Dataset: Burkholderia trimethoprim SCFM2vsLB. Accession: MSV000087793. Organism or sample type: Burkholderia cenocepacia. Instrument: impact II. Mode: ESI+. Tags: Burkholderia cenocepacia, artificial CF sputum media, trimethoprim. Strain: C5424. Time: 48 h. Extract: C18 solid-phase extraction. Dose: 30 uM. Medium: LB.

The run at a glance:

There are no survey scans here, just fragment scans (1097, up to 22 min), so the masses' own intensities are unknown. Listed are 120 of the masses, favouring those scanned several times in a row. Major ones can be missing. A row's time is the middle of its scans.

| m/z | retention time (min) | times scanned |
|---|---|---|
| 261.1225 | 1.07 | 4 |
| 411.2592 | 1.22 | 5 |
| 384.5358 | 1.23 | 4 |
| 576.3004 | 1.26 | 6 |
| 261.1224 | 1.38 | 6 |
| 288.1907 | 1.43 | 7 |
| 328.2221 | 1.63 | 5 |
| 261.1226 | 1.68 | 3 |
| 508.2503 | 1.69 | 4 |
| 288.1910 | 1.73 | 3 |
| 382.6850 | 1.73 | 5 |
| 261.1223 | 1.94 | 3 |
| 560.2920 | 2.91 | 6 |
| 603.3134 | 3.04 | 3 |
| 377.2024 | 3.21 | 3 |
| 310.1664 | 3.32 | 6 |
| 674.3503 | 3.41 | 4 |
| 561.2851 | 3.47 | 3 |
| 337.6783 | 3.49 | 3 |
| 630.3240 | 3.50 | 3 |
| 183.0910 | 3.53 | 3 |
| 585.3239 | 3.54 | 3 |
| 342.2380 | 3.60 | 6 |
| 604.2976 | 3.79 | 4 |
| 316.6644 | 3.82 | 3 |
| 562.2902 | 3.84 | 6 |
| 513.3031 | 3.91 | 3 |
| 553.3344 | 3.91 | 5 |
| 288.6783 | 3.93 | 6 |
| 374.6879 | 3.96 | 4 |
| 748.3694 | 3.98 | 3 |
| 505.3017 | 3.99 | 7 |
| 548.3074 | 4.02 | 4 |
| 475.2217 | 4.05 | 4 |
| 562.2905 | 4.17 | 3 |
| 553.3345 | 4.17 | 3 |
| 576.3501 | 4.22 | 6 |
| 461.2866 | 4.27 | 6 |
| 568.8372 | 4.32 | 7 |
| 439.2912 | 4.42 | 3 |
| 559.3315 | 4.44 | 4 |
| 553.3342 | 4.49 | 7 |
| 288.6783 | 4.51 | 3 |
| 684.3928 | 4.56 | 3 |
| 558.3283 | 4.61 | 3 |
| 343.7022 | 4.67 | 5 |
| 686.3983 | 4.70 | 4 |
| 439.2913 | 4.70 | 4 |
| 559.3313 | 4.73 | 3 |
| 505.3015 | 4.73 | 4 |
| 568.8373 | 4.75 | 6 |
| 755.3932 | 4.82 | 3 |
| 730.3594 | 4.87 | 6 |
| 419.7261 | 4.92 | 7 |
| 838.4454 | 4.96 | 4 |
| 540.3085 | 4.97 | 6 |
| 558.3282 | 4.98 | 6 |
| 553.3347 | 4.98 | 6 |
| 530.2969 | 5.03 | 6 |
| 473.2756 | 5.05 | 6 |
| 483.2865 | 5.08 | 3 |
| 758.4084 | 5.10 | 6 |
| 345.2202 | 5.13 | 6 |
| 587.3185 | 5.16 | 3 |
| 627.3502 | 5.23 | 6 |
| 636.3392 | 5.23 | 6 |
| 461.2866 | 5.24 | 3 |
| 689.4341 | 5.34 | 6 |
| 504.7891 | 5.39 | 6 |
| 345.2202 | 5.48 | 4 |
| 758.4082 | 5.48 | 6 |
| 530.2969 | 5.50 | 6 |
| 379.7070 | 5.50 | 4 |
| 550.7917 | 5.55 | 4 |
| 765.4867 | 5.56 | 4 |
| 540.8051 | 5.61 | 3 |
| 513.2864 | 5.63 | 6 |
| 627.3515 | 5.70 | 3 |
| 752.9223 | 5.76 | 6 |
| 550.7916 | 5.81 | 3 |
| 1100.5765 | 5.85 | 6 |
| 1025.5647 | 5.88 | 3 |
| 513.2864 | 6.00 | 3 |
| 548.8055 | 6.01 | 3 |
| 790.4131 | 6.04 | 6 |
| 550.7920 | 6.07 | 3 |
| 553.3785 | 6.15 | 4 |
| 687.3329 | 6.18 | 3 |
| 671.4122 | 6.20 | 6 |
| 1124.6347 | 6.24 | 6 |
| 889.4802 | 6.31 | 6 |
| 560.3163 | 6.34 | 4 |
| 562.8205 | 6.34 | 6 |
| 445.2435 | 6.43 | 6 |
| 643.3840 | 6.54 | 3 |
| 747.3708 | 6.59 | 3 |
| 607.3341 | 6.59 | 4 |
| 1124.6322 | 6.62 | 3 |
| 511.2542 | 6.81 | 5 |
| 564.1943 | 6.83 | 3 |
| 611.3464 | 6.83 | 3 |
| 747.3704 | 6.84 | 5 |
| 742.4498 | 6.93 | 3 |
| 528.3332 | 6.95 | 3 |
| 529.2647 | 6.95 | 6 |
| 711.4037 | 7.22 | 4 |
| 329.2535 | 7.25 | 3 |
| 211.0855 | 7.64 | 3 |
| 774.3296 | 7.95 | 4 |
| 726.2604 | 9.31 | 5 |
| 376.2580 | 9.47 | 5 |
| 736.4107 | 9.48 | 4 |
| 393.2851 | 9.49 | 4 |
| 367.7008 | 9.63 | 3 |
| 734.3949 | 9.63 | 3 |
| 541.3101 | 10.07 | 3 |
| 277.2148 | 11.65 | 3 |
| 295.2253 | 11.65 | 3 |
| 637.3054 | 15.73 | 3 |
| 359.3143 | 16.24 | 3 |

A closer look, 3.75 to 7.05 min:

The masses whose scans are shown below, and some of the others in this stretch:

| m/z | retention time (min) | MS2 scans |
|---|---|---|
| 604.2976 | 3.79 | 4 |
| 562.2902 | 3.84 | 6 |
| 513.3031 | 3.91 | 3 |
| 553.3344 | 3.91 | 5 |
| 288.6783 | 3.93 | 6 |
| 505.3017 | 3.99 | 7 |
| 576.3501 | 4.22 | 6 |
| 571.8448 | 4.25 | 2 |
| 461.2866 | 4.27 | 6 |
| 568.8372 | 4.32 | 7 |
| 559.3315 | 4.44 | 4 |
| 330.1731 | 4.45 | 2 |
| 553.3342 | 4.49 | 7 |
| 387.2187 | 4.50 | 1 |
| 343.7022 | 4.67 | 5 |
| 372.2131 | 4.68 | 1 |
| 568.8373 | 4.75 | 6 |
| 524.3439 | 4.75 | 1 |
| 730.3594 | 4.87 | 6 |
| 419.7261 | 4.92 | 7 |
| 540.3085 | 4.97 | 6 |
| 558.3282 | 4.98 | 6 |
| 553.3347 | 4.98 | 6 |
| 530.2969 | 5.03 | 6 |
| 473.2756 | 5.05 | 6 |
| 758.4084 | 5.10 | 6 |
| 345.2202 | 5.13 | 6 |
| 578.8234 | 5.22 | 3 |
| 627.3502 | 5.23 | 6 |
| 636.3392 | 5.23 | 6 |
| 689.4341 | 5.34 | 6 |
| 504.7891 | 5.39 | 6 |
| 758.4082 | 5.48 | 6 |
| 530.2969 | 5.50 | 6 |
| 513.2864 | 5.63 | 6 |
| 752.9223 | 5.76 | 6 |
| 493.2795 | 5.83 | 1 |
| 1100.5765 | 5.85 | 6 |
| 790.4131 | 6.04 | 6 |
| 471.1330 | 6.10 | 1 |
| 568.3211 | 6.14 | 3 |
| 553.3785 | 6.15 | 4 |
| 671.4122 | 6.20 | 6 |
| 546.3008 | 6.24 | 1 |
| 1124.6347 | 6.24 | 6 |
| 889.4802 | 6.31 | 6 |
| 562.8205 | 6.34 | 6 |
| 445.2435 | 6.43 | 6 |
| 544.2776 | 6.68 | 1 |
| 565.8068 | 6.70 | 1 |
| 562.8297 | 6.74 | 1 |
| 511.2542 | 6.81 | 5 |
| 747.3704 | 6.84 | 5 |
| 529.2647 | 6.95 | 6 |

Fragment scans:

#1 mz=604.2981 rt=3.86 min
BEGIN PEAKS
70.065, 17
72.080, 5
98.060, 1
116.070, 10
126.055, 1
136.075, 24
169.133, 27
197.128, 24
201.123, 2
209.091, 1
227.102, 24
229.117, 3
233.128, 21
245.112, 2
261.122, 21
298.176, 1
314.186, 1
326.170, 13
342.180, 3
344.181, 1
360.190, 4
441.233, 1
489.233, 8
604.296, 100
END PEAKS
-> [M+H]+ of C29H41N5O9; probably beta-casochemotide-1, CC(C)C(NC(=O)C1CCCN1C(=O)C(N)Cc1ccc(O)cc1)C(=O)NC(CCC(=O)O)C(=O)N1CCCC1C(=O)O or a near isomer. (p = 0.78). Likely class: Polypeptides.
Annotated peaks:
- m/z 70.065 C4H8N+
- m/z 72.080 C4H10N+
- m/z 98.060 C5H8NO+
- m/z 116.070 C5H10NO2+
- m/z 126.055 C6H8NO2+
- m/z 136.075 C8H10NO+
- m/z 169.133 C9H17N2O+
- m/z 197.128 C10H17N2O2+
- m/z 201.123 C9H17N2O3+
- m/z 209.091 C10H13N2O3+
- m/z 227.102 C10H15N2O4+
- m/z 229.117 C10H17N2O4+
- m/z 233.128 C13H17N2O2+
- m/z 245.112 C10H17N2O5+
- m/z 261.122 C14H17N2O3+
- m/z 326.170 C15H24N3O5+
- m/z 342.180 C19H24N3O3+
- m/z 344.181 C15H26N3O6+
- m/z 360.190 C19H26N3O4+
- m/z 489.233 C24H33N4O7+
- m/z 604.296 C29H42N5O9+ (precursor)

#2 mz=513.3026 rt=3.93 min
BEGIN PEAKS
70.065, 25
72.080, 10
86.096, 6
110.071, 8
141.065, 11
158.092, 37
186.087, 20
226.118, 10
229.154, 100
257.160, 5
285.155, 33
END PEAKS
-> Best ion formula, uncertain: C23H41N6O7+. (p = 0.59).
Annotated peaks:
- m/z 70.065 C4H8N+
- m/z 72.080 C4H10N+
- m/z 86.096 C5H12N+
- m/z 110.071 C5H8N3+
- m/z 141.065 C6H9N2O2+
- m/z 158.092 C6H12N3O2+
- m/z 186.087 C7H12N3O3+
- m/z 226.118 C10H16N3O3+
- m/z 229.154 C11H21N2O3+
- m/z 257.160 C11H21N4O3+
- m/z 285.155 C12H21N4O4+

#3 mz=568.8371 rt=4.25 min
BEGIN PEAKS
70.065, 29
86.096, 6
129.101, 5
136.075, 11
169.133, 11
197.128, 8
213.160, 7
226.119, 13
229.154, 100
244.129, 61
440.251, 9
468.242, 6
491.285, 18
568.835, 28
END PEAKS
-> Low-mass fragments fit 169.133 C9H17N2O+, 136.075 C8H10NO+, 86.096 C5H12N+, 70.065 C4H8N+. Possible markers: 70.065 (proline immonium).

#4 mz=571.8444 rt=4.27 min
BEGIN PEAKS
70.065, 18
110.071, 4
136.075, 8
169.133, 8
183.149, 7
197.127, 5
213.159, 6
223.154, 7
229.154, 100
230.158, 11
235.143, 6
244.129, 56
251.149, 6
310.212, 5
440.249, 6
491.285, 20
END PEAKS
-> Low-mass fragments fit 169.133 C9H17N2O+, 136.075 C8H10NO+, 70.065 C4H8N+. Possible markers: 70.065 (proline immonium).

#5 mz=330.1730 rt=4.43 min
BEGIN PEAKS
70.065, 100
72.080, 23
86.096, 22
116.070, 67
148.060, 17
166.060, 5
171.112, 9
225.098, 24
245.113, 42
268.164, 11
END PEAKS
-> Low-mass fragments fit 171.112 C8H15N2O2+, 116.070 C5H10NO2+, 86.096 C5H12N+, 72.080 C4H10N+, 70.065 C4H8N+. Possible markers: 86.096 (leucine or isoleucine immonium), 70.065 (proline immonium).

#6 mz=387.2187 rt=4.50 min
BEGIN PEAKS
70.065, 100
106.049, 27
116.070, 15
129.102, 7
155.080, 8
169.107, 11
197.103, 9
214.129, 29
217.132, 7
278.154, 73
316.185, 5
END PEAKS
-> Low-mass fragments fit 169.107 C7H13N4O+, 129.102 C6H13N2O+, 116.070 C5H10NO2+, 106.049 C3H8NO3+, 70.065 C4H8N+. Possible markers: 70.065 (proline immonium).

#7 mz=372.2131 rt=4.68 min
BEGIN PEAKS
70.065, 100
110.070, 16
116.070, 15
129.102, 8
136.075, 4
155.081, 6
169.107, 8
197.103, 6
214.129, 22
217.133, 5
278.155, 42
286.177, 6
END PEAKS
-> Low-mass fragments fit 169.107 C7H13N4O+, 155.081 C7H11N2O2+, 129.102 C6H13N2O+, 116.070 C5H10NO2+, 110.070 C5H8N3+, 70.065 C4H8N+. Possible markers: 110.070 (histidine immonium), 70.065 (proline immonium).

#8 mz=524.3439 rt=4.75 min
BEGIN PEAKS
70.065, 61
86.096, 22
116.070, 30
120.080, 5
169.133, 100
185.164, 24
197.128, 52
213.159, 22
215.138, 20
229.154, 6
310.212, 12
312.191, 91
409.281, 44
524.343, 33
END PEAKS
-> Tentatively CC(C)CC(NC(=O)C(N)C(C)C)C(=O)N1CCCC1C(=O)NC(C(=O)N1CCCC1C(=O)O)C(C)C or a related isomer (C26H45N5O6, [M+H]+). (p = 0.60).
Annotated peaks:
- m/z 70.065 C4H8N+
- m/z 86.096 C5H12N+
- m/z 116.070 C5H10NO2+
- m/z 120.080 C8H10N+
- m/z 169.133 C9H17N2O+
- m/z 185.164 C10H21N2O+
- m/z 197.128 C10H17N2O2+
- m/z 213.159 C11H21N2O2+
- m/z 215.138 C10H19N2O3+
- m/z 229.154 C11H21N2O3+
- m/z 310.212 C16H28N3O3+
- m/z 312.191 C15H26N3O4+
- m/z 524.343 C26H46N5O6+ (precursor)

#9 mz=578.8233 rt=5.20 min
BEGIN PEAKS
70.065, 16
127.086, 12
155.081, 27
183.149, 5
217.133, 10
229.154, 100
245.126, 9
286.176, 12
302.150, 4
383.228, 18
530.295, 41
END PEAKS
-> Low-mass fragments fit 155.081 C7H11N2O2+, 127.086 C6H11N2O+, 70.065 C4H8N+. Possible markers: 70.065 (proline immonium).

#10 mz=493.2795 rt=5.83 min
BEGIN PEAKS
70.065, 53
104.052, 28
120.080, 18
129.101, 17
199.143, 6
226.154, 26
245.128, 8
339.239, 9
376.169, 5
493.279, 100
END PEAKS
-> Low-mass fragments fit 120.080 C8H10N+, 70.065 C4H8N+. Possible markers: 120.080 (phenylalanine immonium), 70.065 (proline immonium).

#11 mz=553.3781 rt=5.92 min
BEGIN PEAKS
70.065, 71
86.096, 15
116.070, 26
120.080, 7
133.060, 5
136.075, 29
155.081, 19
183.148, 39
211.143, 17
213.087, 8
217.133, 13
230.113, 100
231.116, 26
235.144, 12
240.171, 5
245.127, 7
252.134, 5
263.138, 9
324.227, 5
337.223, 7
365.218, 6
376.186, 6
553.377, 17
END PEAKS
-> Best ion formula, uncertain: C28H50N5O6+. What was isolated is the M+1 isotope of that ion. (p = 0.58)

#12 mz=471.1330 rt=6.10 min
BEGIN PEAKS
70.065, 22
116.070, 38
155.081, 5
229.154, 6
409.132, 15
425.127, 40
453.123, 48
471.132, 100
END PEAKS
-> Neutral losses: H2O to 453.123, CH2O2 to 425.127. Ranked ion formulas (unconfirmed): C30H19N2O4+, score 0.70; C18H23N4O11+, score 0.14. The first would be C30H18N2O4 as [M+H]+. If C30H19N2O4+: peaks explained: 453.123 C30H17N2O3+, 425.127 C29H17N2O2+, 409.132 C29H17N2O+.

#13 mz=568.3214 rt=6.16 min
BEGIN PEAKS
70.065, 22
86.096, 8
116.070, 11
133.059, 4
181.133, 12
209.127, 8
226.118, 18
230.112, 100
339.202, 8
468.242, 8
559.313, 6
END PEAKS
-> Low-mass fragments fit 116.070 C5H10NO2+, 86.096 C5H12N+, 70.065 C4H8N+. Possible markers: 70.065 (proline immonium).

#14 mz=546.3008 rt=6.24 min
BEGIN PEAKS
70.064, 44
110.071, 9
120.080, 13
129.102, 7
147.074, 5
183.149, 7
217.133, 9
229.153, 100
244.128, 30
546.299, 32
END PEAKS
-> Low-mass fragments fit 129.102 C6H13N2O+, 120.080 C8H10N+, 70.064 C4H8N+. Possible markers: 70.064 (proline immonium). Ranked ion formulas (unconfirmed): C25H44N3O10+, score 0.27.

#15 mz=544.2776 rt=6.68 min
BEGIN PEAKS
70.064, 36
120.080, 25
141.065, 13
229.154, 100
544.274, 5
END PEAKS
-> The ion is C27H38N5O7+. (p = 0.98).
Annotated peaks:
- m/z 70.064 C4H8N+
- m/z 120.080 C8H10N+
- m/z 141.065 C6H9N2O2+
- m/z 229.154 C11H21N2O3+
- m/z 544.274 C27H38N5O7+ (precursor)

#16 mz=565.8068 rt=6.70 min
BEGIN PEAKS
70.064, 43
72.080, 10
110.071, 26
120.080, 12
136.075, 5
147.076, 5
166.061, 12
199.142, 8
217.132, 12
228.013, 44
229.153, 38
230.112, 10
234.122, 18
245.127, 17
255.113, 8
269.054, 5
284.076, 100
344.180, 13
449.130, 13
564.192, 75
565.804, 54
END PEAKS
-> Low-mass fragments fit 147.076 C5H11N2O3+, 120.080 C8H10N+, 110.071 C5H8N3+, 72.080 C4H10N+, 70.064 C4H8N+. Possible markers: 110.071 (histidine immonium), 70.064 (proline immonium).

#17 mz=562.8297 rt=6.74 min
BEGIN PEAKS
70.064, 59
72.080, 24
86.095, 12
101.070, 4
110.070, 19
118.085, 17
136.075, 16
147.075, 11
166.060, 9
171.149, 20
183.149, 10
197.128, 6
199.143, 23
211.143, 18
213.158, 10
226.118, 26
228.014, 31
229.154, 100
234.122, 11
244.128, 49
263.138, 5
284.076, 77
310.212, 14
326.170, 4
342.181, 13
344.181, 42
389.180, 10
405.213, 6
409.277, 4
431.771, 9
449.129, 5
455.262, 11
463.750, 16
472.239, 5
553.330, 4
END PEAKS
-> Low-mass fragments fit 171.149 C9H19N2O+, 147.075 C5H11N2O3+, 118.085 C5H12NO2+, 110.070 C5H8N3+, 86.095 C5H12N+, 72.080 C4H10N+, 70.064 C4H8N+. Possible markers: 110.070 (histidine immonium), 70.064 (proline immonium).

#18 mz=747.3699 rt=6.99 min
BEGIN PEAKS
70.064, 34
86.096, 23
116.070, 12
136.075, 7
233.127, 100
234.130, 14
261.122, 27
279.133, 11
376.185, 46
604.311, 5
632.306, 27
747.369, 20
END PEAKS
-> C39H51N6O9+; most likely C39H50N6O9 as [M+H]+. No structure assigned. (p = 0.96). Likely class: Polypeptides.
Chance of each structure for C39H50N6O9 [M+H]+:
- CC(C)CC(NC(=O)C(Cc1ccccc1)NC(=O)C1CCC(=O)N1)C(=O)N1CCCC1C(=O)NC(Cc1ccc(O)cc1)C(=O)N1CCCC1C(=O)O (in silico) 0.18
- other 0.82
Annotated peaks:
- m/z 70.064 C4H8N+
- m/z 86.096 C5H12N+
- m/z 116.070 C5H10NO2+
- m/z 136.075 C8H10NO+
- m/z 233.127 C13H17N2O2+
- m/z 261.122 C14H17N2O3+
- m/z 376.185 C19H26N3O5+
- m/z 632.306 C34H42N5O7+
- m/z 747.369 C39H51N6O9+ (precursor)

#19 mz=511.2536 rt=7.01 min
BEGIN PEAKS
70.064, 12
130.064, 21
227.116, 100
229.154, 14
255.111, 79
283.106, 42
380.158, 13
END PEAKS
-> C27H35N4O6+; most likely C27H34N4O6 as [M+H]+. No structure assigned. (p = 0.96).
Annotated peaks:
- m/z 70.064 C4H8N+
- m/z 130.064 C9H8N+
- m/z 227.116 C14H15N2O+
- m/z 229.154 C11H21N2O3+
- m/z 255.111 C15H15N2O2+
- m/z 283.106 C16H15N2O3+
- m/z 380.158 C21H22N3O4+

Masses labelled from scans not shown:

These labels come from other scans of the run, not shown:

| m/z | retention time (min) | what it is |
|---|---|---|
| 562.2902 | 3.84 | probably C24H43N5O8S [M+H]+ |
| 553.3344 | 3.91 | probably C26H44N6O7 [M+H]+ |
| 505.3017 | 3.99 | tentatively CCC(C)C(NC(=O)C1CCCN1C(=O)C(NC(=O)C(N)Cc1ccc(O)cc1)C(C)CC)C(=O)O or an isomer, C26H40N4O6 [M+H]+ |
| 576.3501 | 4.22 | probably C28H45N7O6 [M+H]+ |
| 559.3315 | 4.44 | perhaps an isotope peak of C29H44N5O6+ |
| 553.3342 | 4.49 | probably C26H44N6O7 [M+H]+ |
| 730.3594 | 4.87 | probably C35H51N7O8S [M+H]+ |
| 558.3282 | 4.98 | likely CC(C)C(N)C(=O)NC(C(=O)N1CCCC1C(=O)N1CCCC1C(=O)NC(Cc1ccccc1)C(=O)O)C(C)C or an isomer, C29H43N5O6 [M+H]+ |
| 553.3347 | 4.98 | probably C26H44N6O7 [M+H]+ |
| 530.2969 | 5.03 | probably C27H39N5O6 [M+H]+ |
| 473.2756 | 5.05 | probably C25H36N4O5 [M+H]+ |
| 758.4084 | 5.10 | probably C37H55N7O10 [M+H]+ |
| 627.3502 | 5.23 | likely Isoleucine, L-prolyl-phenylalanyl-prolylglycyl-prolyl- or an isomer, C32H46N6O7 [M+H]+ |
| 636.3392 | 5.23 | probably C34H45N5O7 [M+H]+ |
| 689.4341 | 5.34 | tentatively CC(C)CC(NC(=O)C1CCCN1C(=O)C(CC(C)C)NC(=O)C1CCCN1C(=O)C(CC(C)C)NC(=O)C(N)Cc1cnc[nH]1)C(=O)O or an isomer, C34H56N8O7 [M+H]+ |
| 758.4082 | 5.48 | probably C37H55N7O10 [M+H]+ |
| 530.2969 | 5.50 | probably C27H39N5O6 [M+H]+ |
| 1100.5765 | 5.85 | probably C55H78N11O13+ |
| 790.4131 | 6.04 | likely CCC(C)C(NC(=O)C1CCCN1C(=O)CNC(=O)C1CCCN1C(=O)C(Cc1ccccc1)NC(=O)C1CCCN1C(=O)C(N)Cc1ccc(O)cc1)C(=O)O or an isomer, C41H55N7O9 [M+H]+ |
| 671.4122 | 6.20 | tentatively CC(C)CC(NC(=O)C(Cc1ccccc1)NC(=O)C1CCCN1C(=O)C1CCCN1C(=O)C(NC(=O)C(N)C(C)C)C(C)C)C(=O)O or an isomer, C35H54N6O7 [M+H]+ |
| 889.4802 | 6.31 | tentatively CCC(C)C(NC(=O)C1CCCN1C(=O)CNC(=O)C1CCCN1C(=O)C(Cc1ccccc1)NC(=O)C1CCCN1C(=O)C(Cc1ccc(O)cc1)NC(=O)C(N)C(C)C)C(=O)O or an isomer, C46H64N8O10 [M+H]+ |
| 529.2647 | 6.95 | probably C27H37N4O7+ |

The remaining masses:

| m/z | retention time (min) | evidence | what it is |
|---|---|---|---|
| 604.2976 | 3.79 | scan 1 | likely beta-casochemotide-1 or an isomer, C29H41N5O9 [M+H]+ |
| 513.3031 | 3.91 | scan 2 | tentatively C23H41N6O7+ |
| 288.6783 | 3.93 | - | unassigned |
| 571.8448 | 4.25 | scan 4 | unassigned |
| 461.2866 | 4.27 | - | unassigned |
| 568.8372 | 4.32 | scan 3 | unassigned |
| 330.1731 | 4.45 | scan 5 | unassigned |
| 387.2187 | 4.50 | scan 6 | unassigned |
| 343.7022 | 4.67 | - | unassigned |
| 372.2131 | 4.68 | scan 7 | unassigned |
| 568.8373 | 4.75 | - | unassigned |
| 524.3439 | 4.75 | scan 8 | tentatively CC(C)CC(NC(=O)C(N)C(C)C)C(=O)N1CCCC1C(=O)NC(C(=O)N1CCCC1C(=O)O)C(C)C or an isomer, C26H45N5O6 [M+H]+ |
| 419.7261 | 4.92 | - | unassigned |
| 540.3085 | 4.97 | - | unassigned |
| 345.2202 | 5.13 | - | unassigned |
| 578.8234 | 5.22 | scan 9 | unassigned |
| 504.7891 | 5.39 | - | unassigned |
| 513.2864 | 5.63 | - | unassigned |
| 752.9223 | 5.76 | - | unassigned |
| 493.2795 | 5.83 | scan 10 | unassigned |
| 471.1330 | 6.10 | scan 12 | unassigned |
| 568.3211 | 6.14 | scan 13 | unassigned |
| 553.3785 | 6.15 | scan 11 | perhaps an isotope peak of C28H50N5O6+ |
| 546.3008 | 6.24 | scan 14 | unassigned |
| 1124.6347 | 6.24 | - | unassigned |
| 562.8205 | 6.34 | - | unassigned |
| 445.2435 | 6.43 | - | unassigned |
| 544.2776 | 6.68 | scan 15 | C27H38N5O7+ |
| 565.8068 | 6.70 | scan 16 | unassigned |
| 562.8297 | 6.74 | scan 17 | unassigned |
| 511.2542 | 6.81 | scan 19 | probably C27H34N4O6 [M+H]+ |
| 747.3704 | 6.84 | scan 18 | probably C39H50N6O9 [M+H]+ |